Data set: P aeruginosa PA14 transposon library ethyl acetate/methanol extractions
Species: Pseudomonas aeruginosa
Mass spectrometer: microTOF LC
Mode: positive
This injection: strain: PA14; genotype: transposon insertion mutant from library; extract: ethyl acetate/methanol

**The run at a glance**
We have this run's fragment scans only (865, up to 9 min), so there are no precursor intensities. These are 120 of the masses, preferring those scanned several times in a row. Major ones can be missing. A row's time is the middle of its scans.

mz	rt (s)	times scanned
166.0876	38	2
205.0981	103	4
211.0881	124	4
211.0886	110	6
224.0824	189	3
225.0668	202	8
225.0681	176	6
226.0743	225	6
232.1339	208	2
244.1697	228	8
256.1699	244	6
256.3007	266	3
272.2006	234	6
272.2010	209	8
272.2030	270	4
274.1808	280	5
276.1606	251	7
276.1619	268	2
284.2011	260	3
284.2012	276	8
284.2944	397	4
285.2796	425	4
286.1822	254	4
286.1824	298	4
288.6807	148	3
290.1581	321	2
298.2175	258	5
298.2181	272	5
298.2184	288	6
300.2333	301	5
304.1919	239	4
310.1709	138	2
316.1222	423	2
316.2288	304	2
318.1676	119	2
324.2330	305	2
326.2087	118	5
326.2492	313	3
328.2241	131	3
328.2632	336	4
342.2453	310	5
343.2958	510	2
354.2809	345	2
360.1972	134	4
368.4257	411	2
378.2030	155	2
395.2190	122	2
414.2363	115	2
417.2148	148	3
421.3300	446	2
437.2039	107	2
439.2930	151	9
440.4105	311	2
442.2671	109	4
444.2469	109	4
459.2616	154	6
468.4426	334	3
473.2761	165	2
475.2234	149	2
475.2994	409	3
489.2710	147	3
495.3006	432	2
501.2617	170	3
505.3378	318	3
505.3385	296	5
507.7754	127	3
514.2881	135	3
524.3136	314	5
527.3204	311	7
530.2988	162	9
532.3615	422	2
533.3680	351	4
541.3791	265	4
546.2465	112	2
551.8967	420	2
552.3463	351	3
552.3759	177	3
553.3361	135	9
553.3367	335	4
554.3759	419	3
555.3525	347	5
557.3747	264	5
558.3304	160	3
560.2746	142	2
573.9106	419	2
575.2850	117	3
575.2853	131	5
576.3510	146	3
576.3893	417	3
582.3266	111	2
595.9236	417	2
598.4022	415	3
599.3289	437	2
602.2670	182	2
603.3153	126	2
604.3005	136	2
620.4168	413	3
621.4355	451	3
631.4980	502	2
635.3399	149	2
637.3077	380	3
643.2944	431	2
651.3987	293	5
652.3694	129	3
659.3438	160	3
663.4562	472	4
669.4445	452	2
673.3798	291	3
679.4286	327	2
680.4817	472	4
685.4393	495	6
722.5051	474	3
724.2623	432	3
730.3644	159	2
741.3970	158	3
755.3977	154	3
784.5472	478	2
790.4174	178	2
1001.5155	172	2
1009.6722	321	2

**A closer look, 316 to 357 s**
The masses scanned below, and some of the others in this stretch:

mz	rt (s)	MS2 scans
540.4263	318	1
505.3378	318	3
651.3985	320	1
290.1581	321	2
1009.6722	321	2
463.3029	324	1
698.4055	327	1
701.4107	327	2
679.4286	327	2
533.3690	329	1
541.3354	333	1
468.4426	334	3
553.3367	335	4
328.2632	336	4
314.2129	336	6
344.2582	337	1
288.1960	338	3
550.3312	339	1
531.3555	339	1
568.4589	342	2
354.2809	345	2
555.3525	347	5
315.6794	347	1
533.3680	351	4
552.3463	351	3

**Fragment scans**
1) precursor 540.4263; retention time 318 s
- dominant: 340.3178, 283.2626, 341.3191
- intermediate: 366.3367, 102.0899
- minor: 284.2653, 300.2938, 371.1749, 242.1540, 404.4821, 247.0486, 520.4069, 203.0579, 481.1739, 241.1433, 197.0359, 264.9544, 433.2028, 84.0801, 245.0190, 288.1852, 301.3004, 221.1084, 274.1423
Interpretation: C31H58NO6+; most likely C31H57NO6 as [M+H]+. No structure assigned. Class: Fatty Acyls.
Ranked candidates for C31H57NO6 [M+H]+:
- CCCCCCCCCCCCCCCC(=O)OCCN1C(C)(C)CC(OC(=O)CCC(=O)O)CC1(C)C (in silico), p=23%
- not listed, p=77%
Annotated peaks:
- 84.0801 C5H10N+
- 241.1433 C13H21O4+
- 242.1540 C16H20NO+
- 274.1423 C16H20NO3+
- 283.2626 C18H35O2+
- 340.3178 C21H42NO2+
- 366.3367 C23H44NO2+

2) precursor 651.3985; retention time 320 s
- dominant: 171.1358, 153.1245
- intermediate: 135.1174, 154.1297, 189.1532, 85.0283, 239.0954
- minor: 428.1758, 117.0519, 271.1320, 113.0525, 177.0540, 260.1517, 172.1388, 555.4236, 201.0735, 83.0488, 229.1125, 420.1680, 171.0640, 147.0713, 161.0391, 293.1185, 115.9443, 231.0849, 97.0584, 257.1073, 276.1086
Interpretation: The ion is C32H59O13+. This scan alone may not settle the call. Some main peaks are unassigned, so the spectrum may be mixed.

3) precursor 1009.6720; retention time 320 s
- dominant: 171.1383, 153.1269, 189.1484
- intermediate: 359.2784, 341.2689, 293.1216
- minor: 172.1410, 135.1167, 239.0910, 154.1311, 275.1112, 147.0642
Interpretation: Ion formula probably C52H97O18+.
Annotated peaks:
- 135.1167 C10H15+
- 147.0642 C6H11O4+
- 153.1269 C10H17O+
- 171.1383 C10H19O2+
- 189.1484 C10H21O3+
- 239.0910 C12H15O5+
- 275.1112 C12H19O7+
- 293.1216 C12H21O8+
- 341.2689 C20H37O4+
- 359.2784 C20H39O5+

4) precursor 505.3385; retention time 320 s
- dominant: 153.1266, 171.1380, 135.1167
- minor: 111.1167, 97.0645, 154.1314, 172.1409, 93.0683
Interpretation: Rha-C10-C10, C26H48O9, [M+H]+, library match (level 2). SMILES CCCCCCCC(CC(=O)O)OC(=O)CC(CCCCCCC)OC1OC(C)C(O)C(O)C1O Isomers are not excluded. (Fatty Acyls).
Annotated peaks:
- 97.0645 C6H9O+
- 111.1167 C8H15+
- 135.1167 C10H15+
- 153.1266 C10H17O+
- 171.1380 C10H19O2+

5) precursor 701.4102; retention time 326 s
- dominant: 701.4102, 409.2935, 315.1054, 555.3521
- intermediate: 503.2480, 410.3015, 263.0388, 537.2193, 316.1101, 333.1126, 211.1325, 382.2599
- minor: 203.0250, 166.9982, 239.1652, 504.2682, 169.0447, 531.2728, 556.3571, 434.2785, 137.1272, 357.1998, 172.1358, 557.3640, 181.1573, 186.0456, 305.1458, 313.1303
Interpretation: C34H62NaO13+; most likely C34H62O13 as [M+Na]+. No structure assigned. This scan alone may not settle the call.
Ranked candidates for C34H62O13 [M+Na]+:
- CCCCCCCCCC(CC(=O)O)OC(=O)CC(CCCCCCC)OC1OC(C)C(O)C(O)C1OC1OC(C)C(O)C(O)C1O, p=27%
- not listed, p=73%
Annotated peaks:
- 181.1573 C12H21O+
- 211.1325 C12H19O3+
- 263.0388 C9H11O9+
- 410.3015 C24H42O5+•
- 503.2480 C24H39O11+
- 531.2728 C24H44NaO11+
- 555.3521 C30H51O9+
- 701.4102 precursor

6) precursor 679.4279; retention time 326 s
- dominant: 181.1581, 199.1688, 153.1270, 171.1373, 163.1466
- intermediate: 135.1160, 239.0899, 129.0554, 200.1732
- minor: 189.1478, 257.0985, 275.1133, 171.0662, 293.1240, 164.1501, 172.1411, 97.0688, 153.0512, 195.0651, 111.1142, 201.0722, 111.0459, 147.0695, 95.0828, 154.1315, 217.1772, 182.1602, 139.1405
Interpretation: Elutes with scan 5, and the two masses fit one molecule, C34H62O13, as [M+Na]+ there and [M+H]+ here. Tentatively CCCCCCCCCC(CC(=O)OC(CCCCCCC)CC(=O)O)OC1OC(C)C(O)C(O)C1OC1OC(C)C(O)C(O)C1O or a related isomer (C34H62O13, [M+H]+). Class: Fatty Acyls.
Ranked candidates for C34H62O13 [M+H]+:
- CCCCCCCCCC(CC(=O)OC(CCCCCCC)CC(=O)O)OC1OC(C)C(O)C(O)C1OC1OC(C)C(O)C(O)C1O, p=18%
- CCCCCCCCCC(CC(=O)O)OC(=O)CC(CCCCCCC)OC1OC(C)C(O)C(O)C1OC1OC(C)C(O)C(O)C1O, p=14%
- not listed, p=68%
Annotated peaks:
- 135.1160 C10H15+
- 153.1270 C10H17O+
- 163.1466 C12H19+
- 171.1373 C10H19O2+
- 181.1581 C12H21O+
- 189.1478 C10H21O3+
- 195.0651 C10H11O4+
- 199.1688 C12H23O2+
- 239.0899 C12H15O5+

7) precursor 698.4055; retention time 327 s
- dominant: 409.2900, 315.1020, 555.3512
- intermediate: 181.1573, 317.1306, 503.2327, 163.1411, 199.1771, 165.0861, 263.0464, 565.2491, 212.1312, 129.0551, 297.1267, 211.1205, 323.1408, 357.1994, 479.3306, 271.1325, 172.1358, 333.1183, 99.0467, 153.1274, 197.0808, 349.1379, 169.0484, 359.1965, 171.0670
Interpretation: Small ions: 153.1274 C10H17O+, 129.0551 C6H9O3+.

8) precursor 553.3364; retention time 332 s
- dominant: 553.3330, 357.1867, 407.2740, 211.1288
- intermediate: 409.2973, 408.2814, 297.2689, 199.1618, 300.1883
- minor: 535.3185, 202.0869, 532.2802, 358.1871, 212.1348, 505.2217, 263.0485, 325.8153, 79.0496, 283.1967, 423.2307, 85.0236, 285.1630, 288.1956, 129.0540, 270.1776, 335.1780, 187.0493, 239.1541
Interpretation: C28H50NaO9+; most likely C28H50O9 as [M+Na]+. No structure assigned. Class: Fatty Acyls. This scan alone may not settle the call.
Ranked candidates for C28H50O9 [M+Na]+:
- CCCCCCC=CCC(CC(=O)OC(CCCCCCC)CC(=O)O)OC1OC(C)C(O)C(O)C1O, p=18%
- CCCCCCCC=CC(CC(=O)O)OC(=O)CC(CCCCCCC)OC1OC(C)C(O)C(O)C1O (in silico), p=6%
- not listed, p=76%
Annotated peaks:
- 129.0540 C6H9O3+
- 211.1288 C10H20NaO3+
- 285.1630 C22H21+
- 357.1867 C16H30NaO7+
- 407.2740 C22H40NaO5+
- 553.3330 precursor

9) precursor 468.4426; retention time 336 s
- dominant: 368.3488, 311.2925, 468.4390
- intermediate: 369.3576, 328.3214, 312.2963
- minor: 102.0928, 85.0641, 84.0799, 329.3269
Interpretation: Tentatively CCCCCCCCCCCCCCCCCC(=O)OCCN1C(C)(C)CC(O)CC1(C)C or a related isomer (C29H57NO3, [M+H]+). Class: Fatty Acyls.
Annotated peaks:
- 84.0799 C5H10N+
- 85.0641 C5H9O+
- 311.2925 C20H39O2+
- 328.3214 C20H42NO2+
- 368.3488 C23H46NO2+
- 468.4390 precursor

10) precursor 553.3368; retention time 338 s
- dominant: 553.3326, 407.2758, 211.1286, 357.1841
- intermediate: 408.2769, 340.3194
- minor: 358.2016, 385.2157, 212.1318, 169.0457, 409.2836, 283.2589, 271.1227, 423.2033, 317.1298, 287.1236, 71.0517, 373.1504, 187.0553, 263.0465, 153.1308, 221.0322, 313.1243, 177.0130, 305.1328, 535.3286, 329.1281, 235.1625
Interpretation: C28H50NaO9+; most likely C28H50O9 as [M+Na]+. No structure assigned. Class: Fatty Acyls. This scan alone may not settle the call.
Ranked candidates for C28H50O9 [M+Na]+:
- CCCCCCC=CCC(CC(=O)OC(CCCCCCC)CC(=O)O)OC1OC(C)C(O)C(O)C1O, p=16%
- CCCCCCCC=CC(CC(=O)O)OC(=O)CC(CCCCCCC)OC1OC(C)C(O)C(O)C1O (in silico), p=8%
- not listed, p=76%
Annotated peaks:
- 169.0457 C6H10NaO4+
- 211.1286 C10H20NaO3+
- 313.1243 C13H22NaO7+
- 407.2758 C22H40NaO5+
- 553.3326 precursor

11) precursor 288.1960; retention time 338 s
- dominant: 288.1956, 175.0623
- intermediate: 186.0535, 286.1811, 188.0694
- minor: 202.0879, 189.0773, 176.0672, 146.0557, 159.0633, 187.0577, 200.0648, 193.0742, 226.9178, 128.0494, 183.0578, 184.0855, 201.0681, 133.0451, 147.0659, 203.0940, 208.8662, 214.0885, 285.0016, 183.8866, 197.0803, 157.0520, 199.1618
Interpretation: The ion is C18H26NO2+. This scan alone may not settle the call.

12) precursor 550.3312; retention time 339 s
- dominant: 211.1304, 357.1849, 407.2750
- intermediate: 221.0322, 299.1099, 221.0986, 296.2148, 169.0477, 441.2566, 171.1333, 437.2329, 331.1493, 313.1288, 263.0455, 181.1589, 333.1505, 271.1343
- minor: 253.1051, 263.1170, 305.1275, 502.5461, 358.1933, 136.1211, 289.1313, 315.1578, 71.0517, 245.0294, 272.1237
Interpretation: No confident match or formula.

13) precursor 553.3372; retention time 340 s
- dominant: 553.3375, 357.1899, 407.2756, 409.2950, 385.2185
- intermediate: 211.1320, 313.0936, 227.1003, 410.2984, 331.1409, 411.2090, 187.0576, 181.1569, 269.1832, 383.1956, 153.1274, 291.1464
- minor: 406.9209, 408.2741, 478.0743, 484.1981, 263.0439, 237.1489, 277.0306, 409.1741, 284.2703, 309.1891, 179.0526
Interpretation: Precursor loses C6H10O4 to 407.2756. Small ions: 153.1274 C10H17O+.

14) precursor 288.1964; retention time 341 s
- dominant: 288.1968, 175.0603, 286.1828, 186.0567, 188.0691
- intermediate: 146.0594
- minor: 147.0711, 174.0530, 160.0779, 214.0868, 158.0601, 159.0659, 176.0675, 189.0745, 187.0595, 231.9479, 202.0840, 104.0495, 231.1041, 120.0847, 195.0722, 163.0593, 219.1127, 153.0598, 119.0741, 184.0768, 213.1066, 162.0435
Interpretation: The ion is C18H26NO2+. This scan alone may not settle the call.

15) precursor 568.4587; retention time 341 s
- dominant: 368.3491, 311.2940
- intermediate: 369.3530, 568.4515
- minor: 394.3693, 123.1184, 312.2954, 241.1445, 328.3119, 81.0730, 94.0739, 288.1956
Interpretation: C33H62NO6+; most likely C33H61NO6 as [M+H]+. No structure assigned. This scan alone may not settle the call.
Ranked candidates for C33H61NO6 [M+H]+:
- CCCCCCCCCCCCCCCCCC(=O)OCCN1C(C)(C)CC(OC(=O)CCC(=O)O)CC1(C)C (in silico), p=16%
- not listed, p=84%
Annotated peaks:
- 288.1956 C18H26NO2+
- 311.2940 C20H39O2+
- 368.3491 C23H46NO2+
- 568.4515 precursor

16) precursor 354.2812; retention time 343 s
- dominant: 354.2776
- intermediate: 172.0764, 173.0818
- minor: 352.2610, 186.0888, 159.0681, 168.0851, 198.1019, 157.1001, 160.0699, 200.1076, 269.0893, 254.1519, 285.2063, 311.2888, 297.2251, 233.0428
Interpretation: Ion formula probably C24H36NO+. This scan alone may not settle the call.

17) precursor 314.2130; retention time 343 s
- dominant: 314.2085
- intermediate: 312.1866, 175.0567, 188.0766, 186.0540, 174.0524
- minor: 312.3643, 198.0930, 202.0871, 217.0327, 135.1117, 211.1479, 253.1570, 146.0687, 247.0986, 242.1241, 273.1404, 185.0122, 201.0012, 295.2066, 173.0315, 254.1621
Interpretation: The ion is C20H28NO2+. This scan alone may not settle the call.

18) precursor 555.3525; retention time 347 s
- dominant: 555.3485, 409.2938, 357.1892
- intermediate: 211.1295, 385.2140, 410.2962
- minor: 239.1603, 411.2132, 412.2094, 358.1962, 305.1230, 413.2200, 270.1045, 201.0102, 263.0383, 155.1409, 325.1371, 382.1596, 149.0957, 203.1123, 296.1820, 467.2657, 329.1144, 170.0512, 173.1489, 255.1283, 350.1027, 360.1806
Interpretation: Tentatively CCCCCCCCCC(CC(=O)O)OC(=O)CC(CCCCCCC)OC1OC(C)C(O)C(O)C1O or a related isomer (C28H52O9, [M+Na]+). Class: Fatty Acyls.
Ranked candidates for C28H52O9 [M+Na]+:
- CCCCCCCCCC(CC(=O)O)OC(=O)CC(CCCCCCC)OC1OC(C)C(O)C(O)C1O, p=33%
- CCCCCCCCCC(CC(=O)OC(CCCCCCC)CC(=O)O)OC1OC(C)C(O)C(O)C1O, p=13%
- not listed, p=54%
Annotated peaks:
- 149.0957 C10H13O+
- 211.1295 C10H20NaO3+
- 239.1603 C12H24NaO3+
- 305.1230 C13H21O8+
- 409.2938 C24H41O5+
- 555.3485 precursor

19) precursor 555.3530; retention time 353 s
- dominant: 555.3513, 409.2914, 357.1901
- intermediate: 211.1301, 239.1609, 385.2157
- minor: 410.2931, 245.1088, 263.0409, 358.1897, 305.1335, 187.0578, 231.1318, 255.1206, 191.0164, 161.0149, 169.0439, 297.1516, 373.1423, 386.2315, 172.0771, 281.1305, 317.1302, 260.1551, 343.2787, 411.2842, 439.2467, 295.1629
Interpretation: Tentatively CCCCCCCCCC(CC(=O)O)OC(=O)CC(CCCCCCC)OC1OC(C)C(O)C(O)C1O or a related isomer (C28H52O9, [M+Na]+). Class: Fatty Acyls.
Ranked candidates for C28H52O9 [M+Na]+:
- CCCCCCCCCC(CC(=O)O)OC(=O)CC(CCCCCCC)OC1OC(C)C(O)C(O)C1O, p=33%
- CCCCCCCCCC(CC(=O)OC(CCCCCCC)CC(=O)O)OC1OC(C)C(O)C(O)C1O, p=13%
- not listed, p=54%
Annotated peaks:
- 187.0578 C6H12NaO5+
- 191.0164 C4H8NaO7+
- 211.1301 C10H20NaO3+
- 239.1609 C12H24NaO3+
- 297.1516 C12H25O8+
- 357.1901 C18H29O7+
- 409.2914 C22H42NaO5+
- 555.3513 precursor

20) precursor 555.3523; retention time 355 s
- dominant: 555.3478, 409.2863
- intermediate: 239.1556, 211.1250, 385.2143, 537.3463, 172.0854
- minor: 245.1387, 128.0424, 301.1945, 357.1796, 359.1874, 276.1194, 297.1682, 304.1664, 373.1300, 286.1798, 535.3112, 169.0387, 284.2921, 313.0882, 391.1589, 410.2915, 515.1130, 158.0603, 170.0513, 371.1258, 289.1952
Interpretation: Ion formula probably C28H52NaO9+. This scan alone may not settle the call.

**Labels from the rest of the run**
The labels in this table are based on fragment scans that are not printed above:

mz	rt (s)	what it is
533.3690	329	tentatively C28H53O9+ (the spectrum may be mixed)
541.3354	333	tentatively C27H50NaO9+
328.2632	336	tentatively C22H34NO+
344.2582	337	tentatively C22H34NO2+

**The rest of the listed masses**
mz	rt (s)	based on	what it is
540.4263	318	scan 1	probably C31H57NO6 [M+H]+
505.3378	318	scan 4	putatively Rha-C10-C10 or an isomer, C26H48O9 [M+H]+
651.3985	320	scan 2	probably C32H59O13+ (the spectrum may be mixed)
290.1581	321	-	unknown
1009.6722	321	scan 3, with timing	probably [2M+H]+ of the molecule that gives 505.3378 (putatively Rha-C10-C10 or an isomer)
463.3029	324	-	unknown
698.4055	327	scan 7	unknown
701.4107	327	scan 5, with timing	probably [M+Na]+ of the molecule that gives 679.4286 (C34H62O13)
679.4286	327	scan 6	tentatively CCCCCCCCCC(CC(=O)OC(CCCCCCC)CC(=O)O)OC1OC(C)C(O)C(O)C1OC1OC(C)C(O)C(O)C1O or an isomer, C34H62O13 [M+H]+
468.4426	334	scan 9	tentatively CCCCCCCCCCCCCCCCCC(=O)OCCN1C(C)(C)CC(O)CC1(C)C or an isomer, C29H57NO3 [M+H]+, usually a lab contaminant
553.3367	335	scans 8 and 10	probably C28H50O9 [M+Na]+
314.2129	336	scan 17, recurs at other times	probably C20H28NO2+ (perhaps background, or a peak's tail)
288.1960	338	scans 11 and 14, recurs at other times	probably C18H26NO2+ (perhaps background, or a peak's tail)
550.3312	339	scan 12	unknown
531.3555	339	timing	probably [M+H]+ of the molecule that gives 553.3367 (C28H50O9)
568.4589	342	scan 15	probably C33H61NO6 [M+H]+
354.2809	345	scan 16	tentatively C24H36NO+
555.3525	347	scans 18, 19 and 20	tentatively CCCCCCCCCC(CC(=O)O)OC(=O)CC(CCCCCCC)OC1OC(C)C(O)C(O)C1O or an isomer, C28H52O9 [M+Na]+
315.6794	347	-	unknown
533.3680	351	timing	probably [M+H]+ of the molecule that gives 555.3525 (C28H52O9)
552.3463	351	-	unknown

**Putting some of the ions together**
- At 318 s, 2 masses probably come from one molecule, putatively Rha-C10-C10 or an isomer (C26H48O9): 505.3378 [M+H]+ and 1009.6722 [2M+H]+.
- At 327 s, 2 masses probably come from one molecule, tentatively CCCCCCCCCC(CC(=O)OC(CCCCCCC)CC(=O)O)OC1OC(C)C(O)C(O)C1OC1OC(C)C(O)C(O)C1O or an isomer (C34H62O13): 679.4286 [M+H]+ and 701.4107 [M+Na]+.
- At 335 s, 2 masses probably come from one molecule, C28H50O9: 553.3367 [M+Na]+ and 531.3555 [M+H]+.
- At 347 s, 2 masses probably come from one molecule, tentatively CCCCCCCCCC(CC(=O)O)OC(=O)CC(CCCCCCC)OC1OC(C)C(O)C(O)C1O or an isomer (C28H52O9): 555.3525 [M+Na]+ and 533.3680 [M+H]+.